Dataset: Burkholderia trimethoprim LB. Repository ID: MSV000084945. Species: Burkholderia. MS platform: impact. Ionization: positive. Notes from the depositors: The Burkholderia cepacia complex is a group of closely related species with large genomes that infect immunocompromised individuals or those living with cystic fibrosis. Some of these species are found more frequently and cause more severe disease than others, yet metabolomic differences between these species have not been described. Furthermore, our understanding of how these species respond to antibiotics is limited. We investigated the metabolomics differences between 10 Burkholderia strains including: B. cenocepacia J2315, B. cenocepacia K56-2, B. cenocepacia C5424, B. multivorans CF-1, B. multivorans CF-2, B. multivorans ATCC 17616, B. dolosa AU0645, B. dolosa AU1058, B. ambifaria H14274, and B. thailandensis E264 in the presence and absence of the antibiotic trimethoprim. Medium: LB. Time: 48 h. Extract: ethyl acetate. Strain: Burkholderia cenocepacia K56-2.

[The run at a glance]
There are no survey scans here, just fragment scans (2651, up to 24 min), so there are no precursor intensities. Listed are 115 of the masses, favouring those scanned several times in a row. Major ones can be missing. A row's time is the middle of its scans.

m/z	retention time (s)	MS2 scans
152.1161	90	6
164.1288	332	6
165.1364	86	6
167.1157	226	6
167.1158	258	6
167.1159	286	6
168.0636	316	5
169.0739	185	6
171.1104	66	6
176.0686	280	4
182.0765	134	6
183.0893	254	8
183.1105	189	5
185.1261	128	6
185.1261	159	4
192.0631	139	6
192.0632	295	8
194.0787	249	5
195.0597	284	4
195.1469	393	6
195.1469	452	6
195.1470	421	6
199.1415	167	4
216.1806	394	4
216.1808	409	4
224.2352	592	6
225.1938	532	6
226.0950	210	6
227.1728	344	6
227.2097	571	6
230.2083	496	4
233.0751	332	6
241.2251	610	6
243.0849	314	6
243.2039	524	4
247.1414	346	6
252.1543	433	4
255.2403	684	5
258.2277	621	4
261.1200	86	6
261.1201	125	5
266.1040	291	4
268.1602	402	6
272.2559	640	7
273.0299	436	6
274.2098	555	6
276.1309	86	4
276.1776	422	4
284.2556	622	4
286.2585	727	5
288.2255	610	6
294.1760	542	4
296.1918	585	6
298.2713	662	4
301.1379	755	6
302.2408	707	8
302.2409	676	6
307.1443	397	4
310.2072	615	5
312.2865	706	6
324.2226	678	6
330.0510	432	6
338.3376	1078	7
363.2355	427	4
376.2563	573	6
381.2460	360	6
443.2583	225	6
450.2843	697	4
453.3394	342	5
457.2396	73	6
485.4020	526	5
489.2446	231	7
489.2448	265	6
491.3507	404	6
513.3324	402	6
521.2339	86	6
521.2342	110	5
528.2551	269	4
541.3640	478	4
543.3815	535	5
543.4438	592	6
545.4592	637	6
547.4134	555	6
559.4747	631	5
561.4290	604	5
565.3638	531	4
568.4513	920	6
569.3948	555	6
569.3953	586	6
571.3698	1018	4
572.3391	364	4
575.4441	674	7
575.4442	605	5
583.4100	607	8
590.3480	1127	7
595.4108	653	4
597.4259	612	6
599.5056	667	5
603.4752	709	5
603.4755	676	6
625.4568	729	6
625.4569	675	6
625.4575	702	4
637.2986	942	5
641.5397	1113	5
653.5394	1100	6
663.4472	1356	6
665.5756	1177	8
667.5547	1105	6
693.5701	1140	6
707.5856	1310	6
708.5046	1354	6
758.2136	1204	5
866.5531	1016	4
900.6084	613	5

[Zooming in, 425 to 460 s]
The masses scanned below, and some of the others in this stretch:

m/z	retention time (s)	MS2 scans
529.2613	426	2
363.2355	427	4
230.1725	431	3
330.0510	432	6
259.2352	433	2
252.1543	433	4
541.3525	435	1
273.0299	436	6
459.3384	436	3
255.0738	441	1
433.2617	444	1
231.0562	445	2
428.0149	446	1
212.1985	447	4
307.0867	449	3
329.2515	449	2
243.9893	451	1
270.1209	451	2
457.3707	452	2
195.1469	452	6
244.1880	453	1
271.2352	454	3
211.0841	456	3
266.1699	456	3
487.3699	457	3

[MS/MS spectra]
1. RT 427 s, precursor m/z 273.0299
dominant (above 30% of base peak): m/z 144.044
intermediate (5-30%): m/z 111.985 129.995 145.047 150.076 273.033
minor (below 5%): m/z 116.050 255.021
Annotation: [M+H]+ of C13H8N2O3S, probably Indolokine A5, O=C(O)c1csc(C(=O)c2c[nH]c3ccccc23)n1. (p = 0.73). Class: Indoles and derivatives.
Fragment ions:
111.985 C4H2NOS+
116.050 C8H6N+ from *c1c[nH]c2ccccc12
129.995 C4H4NO2S+ from *c1nc(C(=O)O)cs1
144.044 C9H6NO+ from *C(=O)c1c[nH]c2ccccc12
273.033 C13H9N2O3S+ precursor
Structure candidates for C13H8N2O3S [M+H]+, most likely first:
Indolokine A5, O=C(O)c1csc(C(=O)c2c[nH]c3ccccc23)n1 (73%)
1H-indole-3-carbonyl 1,3-thiazole-4-carboxylate, O=C(OC(=O)c1c[nH]c2ccccc12)c1cscn1 (3%)
something else (24%)

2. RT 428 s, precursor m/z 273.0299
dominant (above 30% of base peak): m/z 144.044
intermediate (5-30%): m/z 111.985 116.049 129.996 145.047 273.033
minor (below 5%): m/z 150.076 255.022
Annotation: [M+H]+ of C13H8N2O3S, probably Indolokine A5, O=C(O)c1csc(C(=O)c2c[nH]c3ccccc23)n1. (p = 0.74). Class: Indoles and derivatives.
Fragment ions:
111.985 C4H2NOS+
116.049 C8H6N+ from *c1c[nH]c2ccccc12
129.996 C4H4NO2S+ from *c1nc(C(=O)O)cs1
144.044 C9H6NO+ from *C(=O)c1c[nH]c2ccccc12
273.033 C13H9N2O3S+ precursor
Structure candidates for C13H8N2O3S [M+H]+, most likely first:
Indolokine A5, O=C(O)c1csc(C(=O)c2c[nH]c3ccccc23)n1 (74%)
1H-indole-3-carbonyl 1,3-thiazole-4-carboxylate, O=C(OC(=O)c1c[nH]c2ccccc12)c1cscn1 (3%)
something else (23%)

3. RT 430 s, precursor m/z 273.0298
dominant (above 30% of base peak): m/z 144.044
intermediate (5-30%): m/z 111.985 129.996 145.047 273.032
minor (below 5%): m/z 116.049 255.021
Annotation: [M+H]+ of C13H8N2O3S, probably Indolokine A5, O=C(O)c1csc(C(=O)c2c[nH]c3ccccc23)n1. (p = 0.74). Class: Indoles and derivatives.
Fragment ions:
111.985 C4H2NOS+
129.996 C4H4NO2S+ from *c1nc(C(=O)O)cs1
144.044 C9H6NO+ from *C(=O)c1c[nH]c2ccccc12
273.032 C13H9N2O3S+ precursor
Structure candidates for C13H8N2O3S [M+H]+, most likely first:
Indolokine A5, O=C(O)c1csc(C(=O)c2c[nH]c3ccccc23)n1 (74%)
1H-indole-3-carbonyl 1,3-thiazole-4-carboxylate, O=C(OC(=O)c1c[nH]c2ccccc12)c1cscn1 (3%)
something else (23%)

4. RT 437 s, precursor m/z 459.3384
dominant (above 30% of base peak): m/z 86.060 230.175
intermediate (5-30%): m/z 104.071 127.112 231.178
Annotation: Composition C24H47N2O6+; not identified further. (p = 1.00). Class: Carboxylic acids and derivatives.
Fragment ions:
86.060 C4H8NO+
104.071 C4H10NO2+
127.112 C8H15O+
230.175 C12H24NO3+

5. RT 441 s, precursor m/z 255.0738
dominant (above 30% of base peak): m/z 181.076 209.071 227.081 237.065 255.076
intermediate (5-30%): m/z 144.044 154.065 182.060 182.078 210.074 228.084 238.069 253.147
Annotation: C14H11N2O3+; most likely C14H10N2O3 as [M+H]+. No structure assigned. (p = 0.97).
Fragment ions:
144.044 C9H6NO+
154.065 C11H8N+
181.076 C12H9N2+ loss of C2H2O3
182.060 C12H8NO+ loss of C2H3NO2
209.071 C13H9N2O+ loss of CH2O2
227.081 C13H11N2O2+ loss of CO
237.065 C14H9N2O2+ loss of H2O
255.076 C14H11N2O3+ precursor
Structure candidates for C14H10N2O3 [M+H]+, most likely first:
9H-Pyrido(3,4-b)indole-3-carboxylic acid, 1-acetyl-, CC(=O)c1nc(C(=O)O)cc2c1[nH]c1ccccc12 (15%)
O=C(O)c1cc2c([nH]c3ccccc32)c(C=CO)n1 (in silico) (10%)
something else (75%)

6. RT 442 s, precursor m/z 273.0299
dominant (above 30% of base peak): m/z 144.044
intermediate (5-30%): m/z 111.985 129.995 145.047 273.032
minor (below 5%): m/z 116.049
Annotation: [M+H]+ of C13H8N2O3S, probably Indolokine A5, O=C(O)c1csc(C(=O)c2c[nH]c3ccccc23)n1. (p = 0.74). Class: Indoles and derivatives.
Fragment ions:
111.985 C4H2NOS+
116.049 C8H6N+ from *c1c[nH]c2ccccc12
129.995 C4H4NO2S+ from *c1nc(C(=O)O)cs1
144.044 C9H6NO+ from *C(=O)c1c[nH]c2ccccc12
273.032 C13H9N2O3S+ precursor
Structure candidates for C13H8N2O3S [M+H]+, most likely first:
Indolokine A5, O=C(O)c1csc(C(=O)c2c[nH]c3ccccc23)n1 (74%)
1H-indole-3-carbonyl 1,3-thiazole-4-carboxylate, O=C(OC(=O)c1c[nH]c2ccccc12)c1cscn1 (3%)
something else (23%)

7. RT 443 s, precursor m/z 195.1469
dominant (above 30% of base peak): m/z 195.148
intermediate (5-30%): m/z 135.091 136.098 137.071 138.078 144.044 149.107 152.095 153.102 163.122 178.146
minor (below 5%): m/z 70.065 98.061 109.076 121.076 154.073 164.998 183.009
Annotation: Best ion formula, uncertain: C11H19N2O+. (p = 0.79).
Fragment ions:
70.065 C4H8N+
98.061 C5H8NO+ loss of C6H11N
109.076 C6H9N2+ loss of C5H10O
121.076 C7H9N2+ loss of C4H10O
135.091 C8H11N2+ loss of C3H8O
137.071 C7H9N2O+ loss of C4H10
149.107 C9H13N2+ loss of C2H6O
153.102 C8H13N2O+ loss of C3H6
163.122 C10H15N2+ loss of CH4O
195.148 C11H19N2O+ precursor

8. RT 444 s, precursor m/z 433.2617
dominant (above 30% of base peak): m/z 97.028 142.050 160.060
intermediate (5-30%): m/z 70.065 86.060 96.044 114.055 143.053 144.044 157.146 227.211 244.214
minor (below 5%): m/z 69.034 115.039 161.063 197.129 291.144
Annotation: Fragments with one fitting formula: 114.055 C5H8NO2+, 86.060 C4H8NO+, 70.065 C4H8N+.

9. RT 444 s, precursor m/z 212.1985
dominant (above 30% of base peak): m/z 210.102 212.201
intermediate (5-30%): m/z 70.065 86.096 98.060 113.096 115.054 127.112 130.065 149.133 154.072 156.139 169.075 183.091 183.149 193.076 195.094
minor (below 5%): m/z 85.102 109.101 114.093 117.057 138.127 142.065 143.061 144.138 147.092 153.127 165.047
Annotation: Best ion formula, uncertain: C13H26NO+.

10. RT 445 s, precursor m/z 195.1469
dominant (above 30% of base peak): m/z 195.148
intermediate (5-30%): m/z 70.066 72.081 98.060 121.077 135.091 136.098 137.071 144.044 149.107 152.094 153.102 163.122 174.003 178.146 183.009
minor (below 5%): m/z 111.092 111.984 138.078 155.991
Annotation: Best ion formula, uncertain: C11H19N2O+. (p = 0.79).
Fragment ions:
70.066 C4H8N+
72.081 C4H10N+
98.060 C5H8NO+ loss of C6H11N
111.092 C6H11N2+ loss of C5H8O
121.077 C7H9N2+ loss of C4H10O
135.091 C8H11N2+ loss of C3H8O
137.071 C7H9N2O+ loss of C4H10
149.107 C9H13N2+ loss of C2H6O
153.102 C8H13N2O+ loss of C3H6
163.122 C10H15N2+ loss of CH4O
195.148 C11H19N2O+ precursor

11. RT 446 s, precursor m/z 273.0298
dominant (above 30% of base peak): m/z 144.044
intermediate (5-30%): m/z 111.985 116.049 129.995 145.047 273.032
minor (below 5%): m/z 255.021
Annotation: [M+H]+ of C13H8N2O3S, probably Indolokine A5, O=C(O)c1csc(C(=O)c2c[nH]c3ccccc23)n1. (p = 0.74). Class: Indoles and derivatives.
Fragment ions:
111.985 C4H2NOS+
116.049 C8H6N+ from *c1c[nH]c2ccccc12
129.995 C4H4NO2S+ from *c1nc(C(=O)O)cs1
144.044 C9H6NO+ from *C(=O)c1c[nH]c2ccccc12
273.032 C13H9N2O3S+ precursor
Structure candidates for C13H8N2O3S [M+H]+, most likely first:
Indolokine A5, O=C(O)c1csc(C(=O)c2c[nH]c3ccccc23)n1 (74%)
1H-indole-3-carbonyl 1,3-thiazole-4-carboxylate, O=C(OC(=O)c1c[nH]c2ccccc12)c1cscn1 (3%)
something else (23%)

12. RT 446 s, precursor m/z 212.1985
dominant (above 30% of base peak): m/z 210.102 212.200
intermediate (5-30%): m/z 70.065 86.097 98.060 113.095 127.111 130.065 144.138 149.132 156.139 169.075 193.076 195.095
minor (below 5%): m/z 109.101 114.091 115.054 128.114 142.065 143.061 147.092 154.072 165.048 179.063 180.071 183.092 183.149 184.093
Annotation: Best ion formula, uncertain: C13H26NO+.

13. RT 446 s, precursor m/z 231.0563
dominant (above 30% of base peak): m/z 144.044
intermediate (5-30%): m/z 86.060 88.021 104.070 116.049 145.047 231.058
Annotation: [M+H]+ of C12H10N2OS; best candidate, uncertain: 3-(4,5-dihydro-1,3-thiazole-2-carbonyl)-1H-indole, O=C(C1=NCCS1)c1c[nH]c2ccccc12. (p = 0.55).
Fragment ions:
88.021 C3H6NS+
116.049 C8H6N+
144.044 C9H6NO+ loss of C3H5NS
231.058 C12H11N2OS+ precursor
Structure candidates for C12H10N2OS [M+H]+, most likely first:
3-(4,5-dihydro-1,3-thiazole-2-carbonyl)-1H-indole, O=C(C1=NCCS1)c1c[nH]c2ccccc12 (55%)
something else (45%)

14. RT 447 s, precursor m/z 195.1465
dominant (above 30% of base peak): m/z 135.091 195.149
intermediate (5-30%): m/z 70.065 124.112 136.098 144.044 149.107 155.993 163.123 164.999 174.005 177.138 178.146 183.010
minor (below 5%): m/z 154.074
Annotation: Best ion formula, uncertain: C11H19N2O+. (p = 0.79).
Fragment ions:
70.065 C4H8N+
124.112 C8H14N+ loss of C3H5NO
135.091 C8H11N2+ loss of C3H8O
149.107 C9H13N2+ loss of C2H6O
163.123 C10H15N2+ loss of CH4O
177.138 C11H17N2+ loss of H2O
195.149 C11H19N2O+ precursor

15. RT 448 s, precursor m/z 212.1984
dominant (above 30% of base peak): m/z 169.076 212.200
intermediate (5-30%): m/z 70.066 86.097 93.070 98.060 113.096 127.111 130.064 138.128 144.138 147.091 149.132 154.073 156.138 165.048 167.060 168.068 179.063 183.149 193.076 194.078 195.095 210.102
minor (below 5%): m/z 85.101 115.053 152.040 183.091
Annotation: Best ion formula, uncertain: C13H26NO+.

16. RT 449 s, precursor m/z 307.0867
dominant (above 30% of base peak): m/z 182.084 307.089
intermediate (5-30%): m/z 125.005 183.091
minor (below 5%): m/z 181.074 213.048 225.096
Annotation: Best ion formula, uncertain: C18H15N2OS+. (p = 0.66).
Fragment ions:
125.005 C6H5OS+
181.074 C12H9N2+
183.091 C12H11N2+
213.048 C12H9N2S+ loss of C6H6O
307.089 C18H15N2OS+ precursor

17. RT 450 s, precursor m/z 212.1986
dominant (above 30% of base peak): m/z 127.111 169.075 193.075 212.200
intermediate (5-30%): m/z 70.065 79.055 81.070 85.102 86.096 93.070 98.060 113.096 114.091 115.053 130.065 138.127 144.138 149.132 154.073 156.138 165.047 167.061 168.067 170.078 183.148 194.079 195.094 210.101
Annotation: Best ion formula, uncertain: C13H26NO+. (p = 0.63).
Fragment ions:
70.065 C4H8N+
79.055 C6H7+
81.070 C6H9+
85.102 C6H13+
86.096 C5H12N+
93.070 C7H9+
98.060 C5H8NO+
113.096 C7H13O+ loss of C6H13N
114.091 C6H12NO+ loss of C7H14
127.111 C8H15O+ loss of C5H11N
138.127 C9H16N+ loss of C4H10O
144.138 C8H18NO+ loss of C5H8
149.132 C11H17+
156.138 C9H18NO+ loss of C4H8
212.200 C13H26NO+ precursor

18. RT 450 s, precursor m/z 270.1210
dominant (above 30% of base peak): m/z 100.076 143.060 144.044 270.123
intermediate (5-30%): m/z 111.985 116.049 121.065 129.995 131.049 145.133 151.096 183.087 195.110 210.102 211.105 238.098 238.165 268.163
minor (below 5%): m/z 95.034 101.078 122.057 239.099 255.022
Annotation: Best ion formula, uncertain: C15H16N3O2+. (p = 0.69).
Fragment ions:
100.076 C5H10NO+
116.049 C8H6N+
121.065 C8H9O+
131.049 C9H7O+
143.060 C9H7N2+
144.044 C9H6NO+
210.102 C13H12N3+ loss of C2H4O2
238.098 C14H12N3O+ loss of CH4O
270.123 C15H16N3O2+ precursor

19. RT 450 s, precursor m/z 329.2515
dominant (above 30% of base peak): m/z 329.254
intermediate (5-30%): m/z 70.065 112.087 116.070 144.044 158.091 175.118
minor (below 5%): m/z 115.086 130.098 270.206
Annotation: C16H33N4O3+; most likely C16H32N4O3 as [M+H]+. No structure assigned. (p = 0.97). Class: Carboxylic acids and derivatives.
Fragment ions:
70.065 C4H8N+
112.087 C5H10N3+
115.086 C5H11N2O+
116.070 C5H10NO2+
130.098 C5H12N3O+
144.044 C9H6NO+
158.091 C6H12N3O2+
175.118 C6H15N4O2+
270.206 C15H28NO3+ loss of CH5N3
329.254 C16H33N4O3+ precursor

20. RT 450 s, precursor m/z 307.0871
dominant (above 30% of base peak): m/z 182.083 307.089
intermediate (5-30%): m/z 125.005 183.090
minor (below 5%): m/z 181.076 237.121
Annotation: Best ion formula, uncertain: C18H15N2OS+. (p = 0.66).
Fragment ions:
125.005 C6H5OS+
181.076 C12H9N2+
183.090 C12H11N2+
307.089 C18H15N2OS+ precursor

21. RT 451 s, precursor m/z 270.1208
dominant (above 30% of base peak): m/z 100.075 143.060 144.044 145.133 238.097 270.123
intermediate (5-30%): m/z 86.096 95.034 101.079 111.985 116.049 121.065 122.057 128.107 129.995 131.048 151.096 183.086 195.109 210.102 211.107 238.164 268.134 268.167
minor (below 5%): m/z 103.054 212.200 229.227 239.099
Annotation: Best ion formula, uncertain: C15H16N3O2+. (p = 0.69).
Fragment ions:
100.075 C5H10NO+
116.049 C8H6N+
121.065 C8H9O+
131.048 C9H7O+
143.060 C9H7N2+
144.044 C9H6NO+
210.102 C13H12N3+ loss of C2H4O2
238.097 C14H12N3O+ loss of CH4O
270.123 C15H16N3O2+ precursor

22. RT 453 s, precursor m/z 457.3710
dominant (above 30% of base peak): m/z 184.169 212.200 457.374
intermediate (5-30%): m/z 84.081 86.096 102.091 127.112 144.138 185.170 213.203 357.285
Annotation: Fragments with one fitting formula: 86.096 C5H12N+, 84.081 C5H10N+. Commonly read as 86.096 (leucine or isoleucine immonium), 84.081 (lysine or pipecolate immonium), though other structures fit.

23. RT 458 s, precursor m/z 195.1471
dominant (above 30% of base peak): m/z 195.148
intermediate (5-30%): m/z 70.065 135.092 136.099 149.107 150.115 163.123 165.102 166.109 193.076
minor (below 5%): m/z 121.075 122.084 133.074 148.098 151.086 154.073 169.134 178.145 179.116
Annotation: Best ion formula, uncertain: C11H19N2O+. (p = 0.59).
Fragment ions:
70.065 C4H8N+
121.075 C7H9N2+ loss of C4H10O
135.092 C8H11N2+ loss of C3H8O
149.107 C9H13N2+ loss of C2H6O
151.086 C8H11N2O+ loss of C3H8
163.123 C10H15N2+ loss of CH4O
165.102 C9H13N2O+ loss of C2H6
169.134 C9H17N2O+ loss of C2H2
179.116 C10H15N2O+ loss of CH4
195.148 C11H19N2O+ precursor

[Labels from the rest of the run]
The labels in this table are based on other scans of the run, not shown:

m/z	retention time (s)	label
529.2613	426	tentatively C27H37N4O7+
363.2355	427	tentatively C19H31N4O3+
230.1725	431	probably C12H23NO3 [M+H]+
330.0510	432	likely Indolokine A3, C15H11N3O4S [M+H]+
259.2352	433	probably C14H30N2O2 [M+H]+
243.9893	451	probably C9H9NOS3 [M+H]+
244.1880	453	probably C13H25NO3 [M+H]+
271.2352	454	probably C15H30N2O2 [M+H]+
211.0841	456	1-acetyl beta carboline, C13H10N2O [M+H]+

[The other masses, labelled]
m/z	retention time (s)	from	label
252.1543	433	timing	probably [M+Na]+ of the molecule that gives 230.1725 (C12H23NO3)
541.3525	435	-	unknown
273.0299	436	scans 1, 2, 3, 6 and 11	likely Indolokine A5, C13H8N2O3S [M+H]+
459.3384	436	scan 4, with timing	probably [2M+H]+ of the molecule that gives 230.1725 (C12H23NO3)
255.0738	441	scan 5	probably C14H10N2O3 [M+H]+
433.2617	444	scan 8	unknown
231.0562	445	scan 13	tentatively 3-(4,5-dihydro-1,3-thiazole-2-carbonyl)-1H-indole, C12H10N2OS [M+H]+
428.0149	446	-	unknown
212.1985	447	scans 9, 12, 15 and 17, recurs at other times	tentatively C13H26NO+ (perhaps background, or a peak's tail)
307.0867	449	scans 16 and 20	tentatively C18H15N2OS+
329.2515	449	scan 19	probably C16H32N4O3 [M+H]+
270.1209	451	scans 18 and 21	tentatively C15H16N3O2+
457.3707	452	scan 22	unknown
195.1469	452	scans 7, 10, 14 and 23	tentatively C11H19N2O+
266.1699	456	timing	probably [M+Na]+ of the molecule that gives 244.1880 (C13H25NO3)
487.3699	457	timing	probably [2M+H]+ of the molecule that gives 244.1880 (C13H25NO3)

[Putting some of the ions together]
- At 431 s, 3 masses probably come from one molecule, C12H23NO3: 230.1725 [M+H]+, 252.1543 [M+Na]+ and 459.3384 [2M+H]+.
- At 453 s, 3 masses probably come from one molecule, C13H25NO3: 244.1880 [M+H]+, 266.1699 [M+Na]+ and 487.3699 [2M+H]+.